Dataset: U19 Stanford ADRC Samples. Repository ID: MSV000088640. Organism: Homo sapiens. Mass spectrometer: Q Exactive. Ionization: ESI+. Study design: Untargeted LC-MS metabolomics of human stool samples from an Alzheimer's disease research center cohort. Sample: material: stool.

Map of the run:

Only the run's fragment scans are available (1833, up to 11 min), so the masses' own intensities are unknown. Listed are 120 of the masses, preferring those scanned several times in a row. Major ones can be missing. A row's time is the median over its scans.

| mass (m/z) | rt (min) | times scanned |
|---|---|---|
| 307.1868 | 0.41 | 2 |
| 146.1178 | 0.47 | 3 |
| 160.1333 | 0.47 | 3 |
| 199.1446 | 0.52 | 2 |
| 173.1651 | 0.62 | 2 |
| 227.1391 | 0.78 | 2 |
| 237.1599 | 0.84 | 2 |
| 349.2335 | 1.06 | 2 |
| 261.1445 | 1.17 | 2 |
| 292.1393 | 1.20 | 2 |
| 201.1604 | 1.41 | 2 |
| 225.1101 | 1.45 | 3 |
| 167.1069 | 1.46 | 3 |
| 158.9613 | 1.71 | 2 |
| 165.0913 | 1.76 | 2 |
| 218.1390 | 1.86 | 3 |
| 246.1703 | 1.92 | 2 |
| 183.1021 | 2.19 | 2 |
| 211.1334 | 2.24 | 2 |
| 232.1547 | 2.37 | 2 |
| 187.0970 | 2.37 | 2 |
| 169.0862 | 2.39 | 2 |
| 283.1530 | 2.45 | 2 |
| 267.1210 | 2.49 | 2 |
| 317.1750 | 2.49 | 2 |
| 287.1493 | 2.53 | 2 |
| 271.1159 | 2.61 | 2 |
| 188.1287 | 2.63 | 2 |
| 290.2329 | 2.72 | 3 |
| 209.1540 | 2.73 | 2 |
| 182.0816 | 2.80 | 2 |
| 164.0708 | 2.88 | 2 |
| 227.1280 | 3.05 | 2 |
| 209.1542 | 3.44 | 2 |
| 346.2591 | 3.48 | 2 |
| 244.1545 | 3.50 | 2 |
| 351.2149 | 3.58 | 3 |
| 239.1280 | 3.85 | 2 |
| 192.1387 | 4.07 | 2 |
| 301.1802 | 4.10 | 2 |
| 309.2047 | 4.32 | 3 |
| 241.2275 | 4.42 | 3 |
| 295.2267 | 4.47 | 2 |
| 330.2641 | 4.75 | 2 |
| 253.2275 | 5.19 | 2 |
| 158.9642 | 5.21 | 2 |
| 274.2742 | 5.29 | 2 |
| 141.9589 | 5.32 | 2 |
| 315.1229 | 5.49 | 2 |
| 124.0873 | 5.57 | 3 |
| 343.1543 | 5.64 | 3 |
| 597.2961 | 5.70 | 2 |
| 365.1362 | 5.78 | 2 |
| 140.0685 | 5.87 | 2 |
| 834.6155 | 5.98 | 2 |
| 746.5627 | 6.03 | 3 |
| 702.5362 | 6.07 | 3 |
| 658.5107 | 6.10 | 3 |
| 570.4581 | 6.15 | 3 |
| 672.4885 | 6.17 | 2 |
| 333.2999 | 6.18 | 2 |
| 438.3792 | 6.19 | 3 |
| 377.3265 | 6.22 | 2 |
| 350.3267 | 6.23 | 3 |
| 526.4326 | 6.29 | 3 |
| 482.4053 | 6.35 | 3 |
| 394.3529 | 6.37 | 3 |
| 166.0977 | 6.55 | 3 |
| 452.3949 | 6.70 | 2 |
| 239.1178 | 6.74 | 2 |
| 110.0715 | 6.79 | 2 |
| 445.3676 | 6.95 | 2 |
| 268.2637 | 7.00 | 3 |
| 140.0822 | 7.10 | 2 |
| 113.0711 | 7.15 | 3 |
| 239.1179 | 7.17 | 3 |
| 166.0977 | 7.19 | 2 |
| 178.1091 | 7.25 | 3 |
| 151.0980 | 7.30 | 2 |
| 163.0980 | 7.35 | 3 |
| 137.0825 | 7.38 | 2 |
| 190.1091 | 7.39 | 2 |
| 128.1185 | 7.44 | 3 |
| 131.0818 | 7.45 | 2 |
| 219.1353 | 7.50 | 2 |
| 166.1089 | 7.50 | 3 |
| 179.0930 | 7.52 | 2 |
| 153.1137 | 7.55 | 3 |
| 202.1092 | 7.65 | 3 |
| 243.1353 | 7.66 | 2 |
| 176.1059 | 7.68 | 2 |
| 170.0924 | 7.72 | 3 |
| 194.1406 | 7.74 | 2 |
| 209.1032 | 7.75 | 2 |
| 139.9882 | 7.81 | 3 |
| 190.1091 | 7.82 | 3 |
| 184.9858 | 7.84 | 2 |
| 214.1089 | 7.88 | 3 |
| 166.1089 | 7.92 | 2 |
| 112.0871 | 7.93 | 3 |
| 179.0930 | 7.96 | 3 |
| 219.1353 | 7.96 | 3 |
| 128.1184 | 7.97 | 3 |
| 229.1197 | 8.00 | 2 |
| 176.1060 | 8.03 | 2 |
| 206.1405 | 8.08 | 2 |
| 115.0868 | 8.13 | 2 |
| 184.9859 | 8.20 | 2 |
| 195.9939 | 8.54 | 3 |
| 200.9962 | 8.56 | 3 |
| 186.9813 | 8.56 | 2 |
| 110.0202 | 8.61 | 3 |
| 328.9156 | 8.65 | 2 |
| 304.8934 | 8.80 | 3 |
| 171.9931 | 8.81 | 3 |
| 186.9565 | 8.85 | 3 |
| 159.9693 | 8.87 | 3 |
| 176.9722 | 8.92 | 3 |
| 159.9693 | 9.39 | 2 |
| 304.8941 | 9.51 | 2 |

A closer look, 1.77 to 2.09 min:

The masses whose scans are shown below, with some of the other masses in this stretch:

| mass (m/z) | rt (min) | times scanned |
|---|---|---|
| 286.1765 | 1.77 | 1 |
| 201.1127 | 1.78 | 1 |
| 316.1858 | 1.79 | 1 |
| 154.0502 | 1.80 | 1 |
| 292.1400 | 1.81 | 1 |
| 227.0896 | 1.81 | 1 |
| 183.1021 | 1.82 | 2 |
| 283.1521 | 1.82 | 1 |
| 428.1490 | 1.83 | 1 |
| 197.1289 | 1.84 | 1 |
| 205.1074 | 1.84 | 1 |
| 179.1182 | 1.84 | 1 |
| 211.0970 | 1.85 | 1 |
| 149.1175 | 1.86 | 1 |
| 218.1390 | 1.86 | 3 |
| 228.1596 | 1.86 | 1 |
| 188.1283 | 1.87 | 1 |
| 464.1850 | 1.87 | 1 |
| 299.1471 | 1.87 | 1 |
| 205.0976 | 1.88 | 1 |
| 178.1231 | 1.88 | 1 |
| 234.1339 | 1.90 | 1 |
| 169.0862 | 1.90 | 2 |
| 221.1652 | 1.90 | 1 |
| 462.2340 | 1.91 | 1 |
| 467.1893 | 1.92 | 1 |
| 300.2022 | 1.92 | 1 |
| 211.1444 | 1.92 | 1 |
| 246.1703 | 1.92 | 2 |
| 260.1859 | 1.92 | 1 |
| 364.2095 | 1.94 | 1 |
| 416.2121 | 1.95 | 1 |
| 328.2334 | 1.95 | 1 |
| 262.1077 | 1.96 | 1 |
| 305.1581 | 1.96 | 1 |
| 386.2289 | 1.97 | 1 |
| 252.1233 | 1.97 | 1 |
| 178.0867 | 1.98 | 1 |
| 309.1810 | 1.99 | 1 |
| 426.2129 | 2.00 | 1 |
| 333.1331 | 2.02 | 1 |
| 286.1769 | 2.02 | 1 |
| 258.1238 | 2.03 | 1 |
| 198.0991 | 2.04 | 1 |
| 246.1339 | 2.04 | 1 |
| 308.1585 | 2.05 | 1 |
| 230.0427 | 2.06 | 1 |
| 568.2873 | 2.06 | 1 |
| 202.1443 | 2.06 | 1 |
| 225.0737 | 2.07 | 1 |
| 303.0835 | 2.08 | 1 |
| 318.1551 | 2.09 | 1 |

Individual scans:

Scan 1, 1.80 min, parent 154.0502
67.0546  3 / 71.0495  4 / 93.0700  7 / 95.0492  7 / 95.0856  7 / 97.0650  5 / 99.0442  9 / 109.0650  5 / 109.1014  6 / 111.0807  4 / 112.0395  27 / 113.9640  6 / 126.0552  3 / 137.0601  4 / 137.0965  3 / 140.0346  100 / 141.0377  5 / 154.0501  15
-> Likely formula C7H7NO3 ([M+H]+, ion C7H8NO3+).
Peaks: 95.0492 C6H7O+ loss of CHNO2; 99.0442 C5H7O2+ loss of C2HNO; 112.0395 C5H6NO2+ loss of C2H2O; 140.0346 C6H6NO3+ loss of CH2; 154.0501 C7H8NO3+ precursor

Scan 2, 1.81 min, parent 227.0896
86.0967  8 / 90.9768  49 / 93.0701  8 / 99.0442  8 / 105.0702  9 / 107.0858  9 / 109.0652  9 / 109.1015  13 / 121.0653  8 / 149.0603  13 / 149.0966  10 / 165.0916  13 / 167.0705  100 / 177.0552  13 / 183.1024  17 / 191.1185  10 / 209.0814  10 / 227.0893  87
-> Likely formula C9H16O5 ([M+Na]+, ion C9H16NaO5+). This ion alone may not settle the call.
Peaks: 93.0701 C7H9+; 99.0442 C5H7O2+; 105.0702 C8H9+; 107.0858 C8H11+; 109.0652 C7H9O+; 109.1015 C8H13+; 121.0653 C8H9O+; 149.0603 C9H9O2+; 167.0705 C9H11O3+; 227.0893 C9H16NaO5+ precursor

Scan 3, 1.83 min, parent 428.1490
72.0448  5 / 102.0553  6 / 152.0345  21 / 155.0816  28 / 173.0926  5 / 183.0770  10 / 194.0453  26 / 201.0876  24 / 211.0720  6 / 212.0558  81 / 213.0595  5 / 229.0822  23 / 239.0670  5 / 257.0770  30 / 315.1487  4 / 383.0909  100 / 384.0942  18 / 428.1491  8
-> Precursor loses C2H7N to 383.0909. Low-mass fragments fit 102.0553 C4H8NO2+. Tentative formulas, best first: C18H26N3O7S+, score 0.37. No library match.

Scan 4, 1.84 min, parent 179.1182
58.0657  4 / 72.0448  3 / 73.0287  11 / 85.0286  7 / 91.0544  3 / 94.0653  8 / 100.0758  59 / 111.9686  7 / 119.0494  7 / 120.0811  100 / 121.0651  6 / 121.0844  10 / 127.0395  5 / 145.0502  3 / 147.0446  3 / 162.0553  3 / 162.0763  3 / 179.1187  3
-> Ion formula C10H15N2O+; adduct and structure open.
Peaks: 58.0657 C3H8N+; 94.0653 C6H8N+ loss of C4H7NO; 100.0758 C5H10NO+ loss of C5H5N; 119.0494 C8H7O+ loss of C2H8N2; 120.0811 C8H10N+ loss of C2H5NO; 121.0651 C8H9O+ loss of C2H6N2; 179.1187 C10H15N2O+ precursor

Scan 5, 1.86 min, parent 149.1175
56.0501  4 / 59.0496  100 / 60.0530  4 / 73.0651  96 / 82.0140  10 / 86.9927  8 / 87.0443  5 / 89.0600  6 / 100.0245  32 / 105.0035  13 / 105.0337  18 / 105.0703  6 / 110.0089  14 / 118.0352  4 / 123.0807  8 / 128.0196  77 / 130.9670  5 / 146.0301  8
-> Likely formula C7H16O3 ([M+H]+, ion C7H17O3+). Class: Organooxygen compounds.
Peaks: 59.0496 C3H7O+ loss of C4H10O2; 73.0651 C4H9O+ loss of C3H8O2; 87.0443 C4H7O2+; 89.0600 C4H9O2+ loss of C3H8O

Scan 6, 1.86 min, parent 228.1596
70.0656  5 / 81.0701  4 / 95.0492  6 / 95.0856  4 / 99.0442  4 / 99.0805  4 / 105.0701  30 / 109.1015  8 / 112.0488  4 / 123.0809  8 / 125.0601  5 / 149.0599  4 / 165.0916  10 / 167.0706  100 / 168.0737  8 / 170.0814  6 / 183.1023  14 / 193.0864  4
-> Likely formula C12H18O3 ([M+NH4]+, ion C12H22NO3+). Much of the strong signal is not assigned to this ion.

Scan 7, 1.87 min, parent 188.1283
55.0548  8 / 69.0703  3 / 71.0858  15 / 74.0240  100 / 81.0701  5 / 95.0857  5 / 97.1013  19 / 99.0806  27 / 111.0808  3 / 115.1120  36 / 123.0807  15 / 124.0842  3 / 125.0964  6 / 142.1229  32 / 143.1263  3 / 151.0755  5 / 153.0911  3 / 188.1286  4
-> Likely 2-amino-4-oxononanoic acid, CCCCCC(=O)CC(N)C(=O)O (C9H17NO3, [M+H]+). Class: Carboxylic acids and derivatives.
Candidates for C9H17NO3 [M+H]+, with the chance of each: 2-amino-4-oxononanoic acid, CCCCCC(=O)CC(N)C(=O)O, p=0.70; none of these, p=0.30
Peaks: 55.0548 C4H7+; 71.0858 C5H11+; 74.0240 C2H4NO2+; 81.0701 C6H9+; 95.0857 C7H11+ loss of C2H7NO3; 97.1013 C7H13+ loss of C2H5NO3; 99.0806 C6H11O+ loss of C3H7NO2; 115.1120 C7H15O+ loss of C2H3NO2; 123.0807 C8H11O+; 125.0964 C8H13O+ loss of CH5NO2; 142.1229 C8H16NO+ loss of CH2O2; 188.1286 C9H18NO3+ precursor

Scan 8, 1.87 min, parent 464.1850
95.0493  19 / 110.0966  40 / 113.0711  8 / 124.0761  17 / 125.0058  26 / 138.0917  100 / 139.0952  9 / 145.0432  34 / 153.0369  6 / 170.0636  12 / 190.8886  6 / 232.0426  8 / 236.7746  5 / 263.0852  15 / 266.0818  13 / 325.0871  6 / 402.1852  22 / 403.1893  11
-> Ion formula probably C22H30N3O6S+.
Peaks: 95.0493 C6H7O+; 110.0966 C7H12N+; 113.0711 C5H9N2O+; 124.0761 C7H10NO+; 125.0058 C6H5OS+; 138.0917 C8H12NO+; 145.0432 C5H9N2OS+; 153.0369 C8H9OS+; 170.0636 C8H12NOS+; 232.0426 C12H10NO2S+; 263.0852 C13H15N2O2S+; 325.0871 C14H17N2O5S+; 402.1852 C21H28N3O3S+ loss of CH2O3

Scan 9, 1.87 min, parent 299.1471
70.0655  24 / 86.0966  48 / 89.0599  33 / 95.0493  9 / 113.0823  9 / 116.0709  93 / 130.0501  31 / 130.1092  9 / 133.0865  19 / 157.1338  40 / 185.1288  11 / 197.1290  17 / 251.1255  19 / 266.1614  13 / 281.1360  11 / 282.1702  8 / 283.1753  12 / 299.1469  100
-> Precursor loses H2O to 281.1360. Tentative formulas, best first: C11H19N6O4+, score 0.78. If right, neutral C11H18N6O4, [M+H]+. Under C11H19N6O4+: fragment formulas: 281.1360 C11H17N6O3+, 251.1255 C10H15N6O2+, 185.1288 C9H17N2O2+, 157.1338 C8H17N2O+, 133.0865 C6H13O3+, 130.0501 C5H8NO3+, 116.0709 C5H10NO2+, 113.0823 C4H9N4+, 95.0493 C6H7O+, 89.0599 C4H9O2+, 86.0966 C5H12N+, 70.0655 C4H8N+. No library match.

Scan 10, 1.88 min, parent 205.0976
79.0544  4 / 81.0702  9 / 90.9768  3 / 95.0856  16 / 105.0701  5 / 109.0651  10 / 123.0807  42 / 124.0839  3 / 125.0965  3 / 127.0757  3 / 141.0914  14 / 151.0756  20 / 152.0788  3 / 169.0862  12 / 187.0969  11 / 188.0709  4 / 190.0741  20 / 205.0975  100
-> Likely formula C11H12N2O2 ([M+H]+, ion C11H13N2O2+).
Peaks: 79.0544 C6H7+; 81.0702 C6H9+; 95.0856 C7H11+; 105.0701 C8H9+; 109.0651 C7H9O+ loss of C4H4N2O; 123.0807 C8H11O+ loss of C3H2N2O; 127.0757 C7H11O2+ loss of C4H2N2; 151.0756 C9H11O2+ loss of C2H2N2; 188.0709 C11H10NO2+ loss of NH3; 190.0741 C10H10N2O2+•; 205.0975 C11H13N2O2+ precursor

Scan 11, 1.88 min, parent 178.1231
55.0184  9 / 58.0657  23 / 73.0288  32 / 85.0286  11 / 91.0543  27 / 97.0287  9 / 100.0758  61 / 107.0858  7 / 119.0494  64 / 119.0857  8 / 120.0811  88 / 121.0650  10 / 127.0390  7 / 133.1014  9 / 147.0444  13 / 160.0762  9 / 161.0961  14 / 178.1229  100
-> Likely formula C11H15NO ([M+H]+, ion C11H16NO+).
Peaks: 55.0184 C3H3O+; 58.0657 C3H8N+; 91.0543 C7H7+ loss of C4H9NO; 100.0758 C5H10NO+ loss of C6H6; 107.0858 C8H11+ loss of C3H5NO; 119.0494 C8H7O+ loss of C3H9N; 119.0857 C9H11+ loss of C2H5NO; 120.0811 C8H10N+ loss of C3H6O; 121.0650 C8H9O+ loss of C3H7N; 133.1014 C10H13+ loss of CH3NO; 161.0961 C11H13O+ loss of NH3; 178.1229 C11H16NO+ precursor

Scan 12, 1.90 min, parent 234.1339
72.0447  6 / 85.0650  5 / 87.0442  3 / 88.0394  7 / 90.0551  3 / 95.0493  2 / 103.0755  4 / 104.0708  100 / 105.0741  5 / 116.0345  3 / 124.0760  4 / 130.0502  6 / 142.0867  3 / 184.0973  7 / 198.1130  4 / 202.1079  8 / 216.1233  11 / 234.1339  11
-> Tentatively Methyl pantothenate, COC(=O)CCNC(=O)C(O)C(C)(C)CO (C10H19NO5, [M+H]+). Class: Carboxylic acids and derivatives.
Candidates for C10H19NO5 [M+H]+, with the chance of each: Methyl pantothenate, COC(=O)CCNC(=O)C(O)C(C)(C)CO, p=0.65; none of these, p=0.35
Peaks: 72.0447 C3H6NO+; 85.0650 C5H9O+; 88.0394 C3H6NO2+; 104.0708 C4H10NO2+; 124.0760 C7H10NO+; 130.0502 C5H8NO3+; 184.0973 C9H14NO3+; 202.1079 C9H16NO4+ loss of CH4O; 216.1233 C10H18NO4+ loss of H2O; 234.1339 C10H20NO5+ precursor

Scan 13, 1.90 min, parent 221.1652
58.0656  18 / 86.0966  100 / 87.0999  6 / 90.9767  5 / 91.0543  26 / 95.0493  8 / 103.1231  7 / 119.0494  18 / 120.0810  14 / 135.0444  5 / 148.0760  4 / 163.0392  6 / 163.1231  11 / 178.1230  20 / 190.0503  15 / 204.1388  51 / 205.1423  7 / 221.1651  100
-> Likely formula C13H20N2O ([M+H]+, ion C13H21N2O+). Class: Benzene and substituted derivatives.
Candidates for C13H20N2O [M+H]+, with the chance of each: N-(5-aminopentyl)-2-phenylacetamide, NCCCCCNC(=O)Cc1ccccc1 (in silico), p=0.20; none of these, p=0.80
Peaks: 58.0656 C3H8N+; 86.0966 C5H12N+; 91.0543 C7H7+; 95.0493 C6H7O+; 103.1231 C5H15N2+; 119.0494 C8H7O+; 120.0810 C8H10N+; 148.0760 C9H10NO+ loss of C4H11N; 163.1231 C10H15N2+ loss of C3H6O; 178.1230 C11H16NO+ loss of C2H5N; 204.1388 C13H18NO+ loss of NH3; 221.1651 C13H21N2O+ precursor

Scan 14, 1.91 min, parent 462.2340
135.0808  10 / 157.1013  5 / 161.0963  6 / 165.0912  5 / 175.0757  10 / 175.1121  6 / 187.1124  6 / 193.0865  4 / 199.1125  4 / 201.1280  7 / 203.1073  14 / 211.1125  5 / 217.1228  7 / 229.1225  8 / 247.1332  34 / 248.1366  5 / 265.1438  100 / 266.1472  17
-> Likely formula C21H32O10 ([M+NH4]+, ion C21H36NO10+). Class: Prenol lipids.
Candidates for C21H32O10 [M+NH4]+, with the chance of each: dihydrophaseic acid 4-O-glucoside, CC(C=CC1(O)C2(C)COC1(C)CC(OC1OC(CO)C(O)C(O)C1O)C2)=CC(=O)O, p=0.28; CC1C2(OC3OC(CO)C(O)C(O)C3O)CC34CC(=O)OC3(CC(O)C4C)C1(C)CO2, p=0.05; none of these, p=0.67
Peaks: 135.0808 C9H11O+; 157.1013 C12H13+; 161.0963 C11H13O+; 165.0912 C10H13O2+; 175.0757 C11H11O2+; 175.1121 C12H15O+; 187.1124 C13H15O+; 193.0865 C11H13O3+; 199.1125 C14H15O+; 201.1280 C14H17O+; 203.1073 C13H15O2+; 211.1125 C15H15O+; 217.1228 C14H17O2+; 229.1225 C15H17O2+; 247.1332 C15H19O3+; 265.1438 C15H21O4+

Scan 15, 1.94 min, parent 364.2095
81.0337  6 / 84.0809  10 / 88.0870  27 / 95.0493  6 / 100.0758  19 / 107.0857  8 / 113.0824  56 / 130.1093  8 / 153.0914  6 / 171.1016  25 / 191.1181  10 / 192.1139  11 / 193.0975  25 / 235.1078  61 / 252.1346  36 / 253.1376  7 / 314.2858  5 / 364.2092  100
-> Low-mass fragments fit 113.0824 C4H9N4+, 107.0857 C8H11+, 100.0758 C5H10NO+, 95.0493 C6H7O+, 88.0870 C3H10N3+, 84.0809 C5H10N+, 81.0337 C5H5O+. No confident formula. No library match.

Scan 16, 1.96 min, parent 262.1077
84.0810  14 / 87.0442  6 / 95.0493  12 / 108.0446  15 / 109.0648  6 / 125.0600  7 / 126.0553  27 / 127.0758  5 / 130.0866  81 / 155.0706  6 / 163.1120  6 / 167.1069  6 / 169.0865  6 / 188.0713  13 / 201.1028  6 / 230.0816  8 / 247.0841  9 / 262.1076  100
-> Likely formula C14H15NO4 ([M+H]+, ion C14H16NO4+).
Peaks: 84.0810 C5H10N+; 87.0442 C4H7O2+; 95.0493 C6H7O+; 108.0446 C6H6NO+; 109.0648 C7H9O+; 125.0600 C7H9O2+; 126.0553 C6H8NO2+; 127.0758 C7H11O2+; 130.0866 C6H12NO2+; 155.0706 C8H11O3+; 163.1120 C11H15O+ loss of C3HNO3; 169.0865 C9H13O3+ loss of C5H3NO; 188.0713 C11H10NO2+ loss of C3H6O2; 230.0816 C13H12NO3+ loss of CH4O; 247.0841 C13H13NO4+•; 262.1076 C14H16NO4+ precursor

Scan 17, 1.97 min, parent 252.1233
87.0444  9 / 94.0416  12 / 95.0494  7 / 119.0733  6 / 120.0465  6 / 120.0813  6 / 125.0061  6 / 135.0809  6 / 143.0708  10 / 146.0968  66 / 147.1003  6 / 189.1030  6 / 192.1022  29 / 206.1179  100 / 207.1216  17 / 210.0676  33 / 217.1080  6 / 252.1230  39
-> Likely formula C13H17NO4 ([M+H]+, ion C13H18NO4+). Class: Carboxylic acids and derivatives.
Candidates for C13H17NO4 [M+H]+, with the chance of each: 1-methyl hydrogen 3-phenyl-2(s),2'(s)-iminodipropionate, COC(=O)C(Cc1ccccc1)NC(C)C(=O)O, p=0.18; COC(=O)C(C)NC(Cc1ccccc1)C(=O)O (in silico), p=0.04; none of these, p=0.78
Peaks: 87.0444 C4H7O2+; 94.0416 C6H6O+•; 95.0494 C6H7O+; 120.0813 C8H10N+; 135.0809 C9H11O+; 143.0708 C7H11O3+; 146.0968 C10H12N+; 192.1022 C11H14NO2+ loss of C2H4O2; 206.1179 C12H16NO2+ loss of CH2O2; 252.1230 C13H18NO4+ precursor

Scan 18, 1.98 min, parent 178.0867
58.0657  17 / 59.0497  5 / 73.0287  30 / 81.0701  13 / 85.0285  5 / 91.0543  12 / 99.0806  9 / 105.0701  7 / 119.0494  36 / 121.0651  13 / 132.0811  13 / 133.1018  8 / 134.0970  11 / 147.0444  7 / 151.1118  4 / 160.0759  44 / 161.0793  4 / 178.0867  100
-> Ion formula C10H12NO2+; adduct and structure open.
Peaks: 58.0657 C3H8N+; 59.0497 C3H7O+; 73.0287 C3H5O2+; 81.0701 C6H9+ loss of C4H3NO2; 85.0285 C4H5O2+ loss of C6H7N; 91.0543 C7H7+ loss of C3H5NO2; 105.0701 C8H9+ loss of C2H3NO2; 119.0494 C8H7O+ loss of C2H5NO; 121.0651 C8H9O+ loss of C2H3NO; 132.0811 C9H10N+ loss of CH2O2; 134.0970 C9H12N+ loss of CO2; 147.0444 C9H7O2+ loss of CH5N; 160.0759 C10H10NO+ loss of H2O; 178.0867 C10H12NO2+ precursor

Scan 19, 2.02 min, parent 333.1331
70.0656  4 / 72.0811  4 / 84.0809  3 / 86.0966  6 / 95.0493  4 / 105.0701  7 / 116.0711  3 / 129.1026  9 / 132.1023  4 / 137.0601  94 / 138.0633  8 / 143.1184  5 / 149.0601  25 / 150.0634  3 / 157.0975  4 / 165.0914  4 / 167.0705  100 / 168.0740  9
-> Ion formula C18H21O6+; adduct and structure open.
Peaks: 105.0701 C8H9+; 137.0601 C8H9O2+; 149.0601 C9H9O2+; 167.0705 C9H11O3+

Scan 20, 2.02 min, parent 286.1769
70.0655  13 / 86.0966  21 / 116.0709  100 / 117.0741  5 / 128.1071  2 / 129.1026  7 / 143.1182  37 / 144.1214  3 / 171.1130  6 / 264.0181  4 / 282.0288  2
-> Likely formula C13H23N3O4 ([M+H]+, ion C13H24N3O4+). Class: Carboxylic acids and derivatives.
Candidates for C13H23N3O4 [M+H]+, with the chance of each: Ala-Val-Pro, CC(N)C(=O)NC(C(=O)N1CCCC1C(=O)O)C(C)C, p=0.51; Val-Ala-Pro, CC(NC(=O)C(N)C(C)C)C(=O)N1CCCC1C(=O)O, p=0.04; CC(C)CC(N)C(=O)NCC(=O)N1CCCC1C(=O)O, p=0.04; none of these, p=0.41
Peaks: 70.0655 C4H8N+; 86.0966 C5H12N+; 116.0709 C5H10NO2+; 129.1026 C6H13N2O+; 143.1182 C7H15N2O+; 171.1130 C8H15N2O2+

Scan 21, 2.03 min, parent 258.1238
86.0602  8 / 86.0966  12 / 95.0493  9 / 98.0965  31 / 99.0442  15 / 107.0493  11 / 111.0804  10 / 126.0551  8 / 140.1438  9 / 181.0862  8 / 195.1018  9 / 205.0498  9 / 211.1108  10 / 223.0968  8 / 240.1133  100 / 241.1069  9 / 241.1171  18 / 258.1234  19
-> Likely formula C14H15N3O2 ([M+H]+, ion C14H16N3O2+).
Peaks: 86.0602 C4H8NO+; 95.0493 C6H7O+; 98.0965 C6H12N+; 99.0442 C5H7O2+; 107.0493 C7H7O+; 111.0804 C7H11O+; 126.0551 C6H8NO2+; 240.1133 C14H14N3O+ loss of H2O; 258.1234 C14H16N3O2+ precursor

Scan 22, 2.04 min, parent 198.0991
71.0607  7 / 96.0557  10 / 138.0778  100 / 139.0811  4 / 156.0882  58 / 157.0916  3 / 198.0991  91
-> Likely formula C7H11N5O2 ([M+H]+, ion C7H12N5O2+).
Peaks: 71.0607 C3H7N2+; 96.0557 C4H6N3+; 138.0778 C5H8N5+ loss of C2H4O2; 156.0882 C5H10N5O+ loss of C2H2O; 198.0991 C7H12N5O2+ precursor

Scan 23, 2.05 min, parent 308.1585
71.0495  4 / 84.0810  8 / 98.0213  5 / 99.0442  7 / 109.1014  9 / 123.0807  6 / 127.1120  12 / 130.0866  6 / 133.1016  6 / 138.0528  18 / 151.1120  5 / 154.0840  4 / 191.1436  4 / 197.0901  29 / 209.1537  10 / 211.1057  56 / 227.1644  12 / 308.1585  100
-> Appears at about the same time as scan 20, and together they fit one molecule, C13H23N3O4, as [M+H]+ there and [M+Na]+ here. So this ion is probably C13H23N3NaO4+.
Peaks: 71.0495 C4H7O+; 84.0810 C5H10N+; 98.0213 C2H5NNaO2+; 99.0442 C5H7O2+; 109.1014 C8H13+; 123.0807 C8H11O+; 127.1120 C8H15O+; 130.0866 C6H12NO2+; 133.1016 C10H13+; 138.0528 C5H9NNaO2+; 151.1120 C10H15O+; 154.0840 C6H13NNaO2+; 197.0901 C7H14N2NaO3+; 209.1537 C11H19N3O+•; 211.1057 C8H16N2NaO3+ loss of C5H7NO; 308.1585 C13H23N3NaO4+ precursor

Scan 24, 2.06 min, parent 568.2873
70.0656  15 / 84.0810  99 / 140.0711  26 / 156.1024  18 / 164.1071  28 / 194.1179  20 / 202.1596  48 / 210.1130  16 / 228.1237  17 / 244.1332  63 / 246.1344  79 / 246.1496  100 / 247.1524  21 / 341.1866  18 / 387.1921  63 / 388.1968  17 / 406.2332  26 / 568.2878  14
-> Likely formula C27H41N3O10 ([M+H]+, ion C27H42N3O10+). Class: Carboxylic acids and derivatives.
Candidates for C27H41N3O10 [M+H]+, with the chance of each: O=C(O)C(CCc1ccccc1)NC(CCCCNCC(=O)C(O)C(O)C(O)CO)C(=O)N1CCCC1C(=O)O (in silico), p=0.21; none of these, p=0.79
Peaks: 70.0656 C4H8N+; 84.0810 C5H10N+; 140.0711 C7H10NO2+; 156.1024 C8H14NO2+; 164.1071 C10H14NO+; 194.1179 C11H16NO2+; 202.1596 C14H20N+; 210.1130 C11H16NO3+; 228.1237 C11H18NO4+; 244.1332 C15H18NO2+; 246.1344 C11H20NO5+; 246.1496 C15H20NO2+; 341.1866 C20H25N2O3+; 387.1921 C21H27N2O5+; 406.2332 C21H32N3O5+; 568.2878 C27H42N3O10+ precursor

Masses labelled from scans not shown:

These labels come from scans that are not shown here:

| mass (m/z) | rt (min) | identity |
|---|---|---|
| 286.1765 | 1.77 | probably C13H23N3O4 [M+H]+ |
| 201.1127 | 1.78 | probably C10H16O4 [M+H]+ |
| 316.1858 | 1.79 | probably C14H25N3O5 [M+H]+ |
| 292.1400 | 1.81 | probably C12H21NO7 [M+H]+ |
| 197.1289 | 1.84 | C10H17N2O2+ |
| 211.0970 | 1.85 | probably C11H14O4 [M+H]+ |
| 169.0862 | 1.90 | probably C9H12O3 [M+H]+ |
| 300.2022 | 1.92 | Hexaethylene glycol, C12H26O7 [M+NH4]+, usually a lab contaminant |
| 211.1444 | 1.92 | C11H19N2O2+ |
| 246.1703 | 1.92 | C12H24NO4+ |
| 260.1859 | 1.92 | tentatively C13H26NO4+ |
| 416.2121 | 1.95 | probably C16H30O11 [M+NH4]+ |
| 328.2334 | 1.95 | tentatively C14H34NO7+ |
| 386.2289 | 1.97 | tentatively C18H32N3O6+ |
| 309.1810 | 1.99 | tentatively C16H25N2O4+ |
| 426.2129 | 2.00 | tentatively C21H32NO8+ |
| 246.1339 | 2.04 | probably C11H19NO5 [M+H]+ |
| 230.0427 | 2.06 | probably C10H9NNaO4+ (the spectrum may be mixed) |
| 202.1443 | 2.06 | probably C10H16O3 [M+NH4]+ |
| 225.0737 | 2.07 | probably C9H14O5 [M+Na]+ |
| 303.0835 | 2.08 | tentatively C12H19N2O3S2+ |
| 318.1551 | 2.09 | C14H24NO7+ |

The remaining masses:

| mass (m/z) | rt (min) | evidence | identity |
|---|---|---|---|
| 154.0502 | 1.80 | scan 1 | probably C7H7NO3 [M+H]+ |
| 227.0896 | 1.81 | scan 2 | probably C9H16O5 [M+Na]+ |
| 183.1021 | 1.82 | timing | probably [M+H-H2O]+ of the molecule that gives 201.1127 (C10H16O4) |
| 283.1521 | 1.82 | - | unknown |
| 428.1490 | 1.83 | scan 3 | unknown |
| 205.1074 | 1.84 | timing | probably [M+H]+ of the molecule that gives 227.0896 (C9H16O5) |
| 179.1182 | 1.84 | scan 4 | C10H15N2O+ |
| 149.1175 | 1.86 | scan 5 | probably C7H16O3 [M+H]+ |
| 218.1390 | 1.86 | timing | probably [M+NH4]+ of the molecule that gives 201.1127 (C10H16O4) |
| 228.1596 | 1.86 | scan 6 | probably C12H18O3 [M+NH4]+ (the spectrum may be mixed) |
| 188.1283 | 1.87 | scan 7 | likely 2-amino-4-oxononanoic acid, C9H17NO3 [M+H]+ |
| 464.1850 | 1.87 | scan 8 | tentatively C22H30N3O6S+ |
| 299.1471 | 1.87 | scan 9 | unknown |
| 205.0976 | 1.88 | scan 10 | probably C11H12N2O2 [M+H]+ |
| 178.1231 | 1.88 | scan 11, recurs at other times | probably C11H15NO [M+H]+ (perhaps background, or a peak's tail) |
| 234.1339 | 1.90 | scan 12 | tentatively Methyl pantothenate, C10H19NO5 [M+H]+ |
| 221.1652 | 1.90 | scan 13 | probably C13H20N2O [M+H]+ |
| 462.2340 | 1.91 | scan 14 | probably C21H32O10 [M+NH4]+ |
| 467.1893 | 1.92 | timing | probably [M+Na]+ of the molecule that gives 462.2340 (C21H32O10) |
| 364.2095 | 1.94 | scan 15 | unknown |
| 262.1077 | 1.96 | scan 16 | probably C14H15NO4 [M+H]+ |
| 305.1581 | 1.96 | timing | probably [M+Na]+ of the molecule that gives 300.2022 (Hexaethylene glycol), usually a lab contaminant |
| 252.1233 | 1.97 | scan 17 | probably C13H17NO4 [M+H]+ |
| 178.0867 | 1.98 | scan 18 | C10H12NO2+ |
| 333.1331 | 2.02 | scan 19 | C18H21O6+ |
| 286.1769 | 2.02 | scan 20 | probably C13H23N3O4 [M+H]+ |
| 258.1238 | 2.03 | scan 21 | probably C14H15N3O2 [M+H]+ |
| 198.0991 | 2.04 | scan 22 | probably C7H11N5O2 [M+H]+ |
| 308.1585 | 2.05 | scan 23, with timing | probably [M+Na]+ of the molecule that gives 286.1769 (C13H23N3O4) |
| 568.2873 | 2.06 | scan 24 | probably C27H41N3O10 [M+H]+ |

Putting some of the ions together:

- At 1.78 min, 3 masses probably come from one molecule, C10H16O4: 201.1127 [M+H]+, 218.1390 [M+NH4]+ and 183.1021 [M+H-H2O]+.
- At 1.81 min, 2 masses probably come from one molecule, C9H16O5: 227.0896 [M+Na]+ and 205.1074 [M+H]+.
- At 1.91 min, 2 masses probably come from one molecule, C21H32O10: 462.2340 [M+NH4]+ and 467.1893 [M+Na]+.
- At 1.92 min, 2 masses probably come from one molecule, Hexaethylene glycol (C12H26O7), usually a lab contaminant: 300.2022 [M+NH4]+ and 305.1581 [M+Na]+.
- At 2.02 min, 2 masses probably come from one molecule, C13H23N3O4: 286.1769 [M+H]+ and 308.1585 [M+Na]+.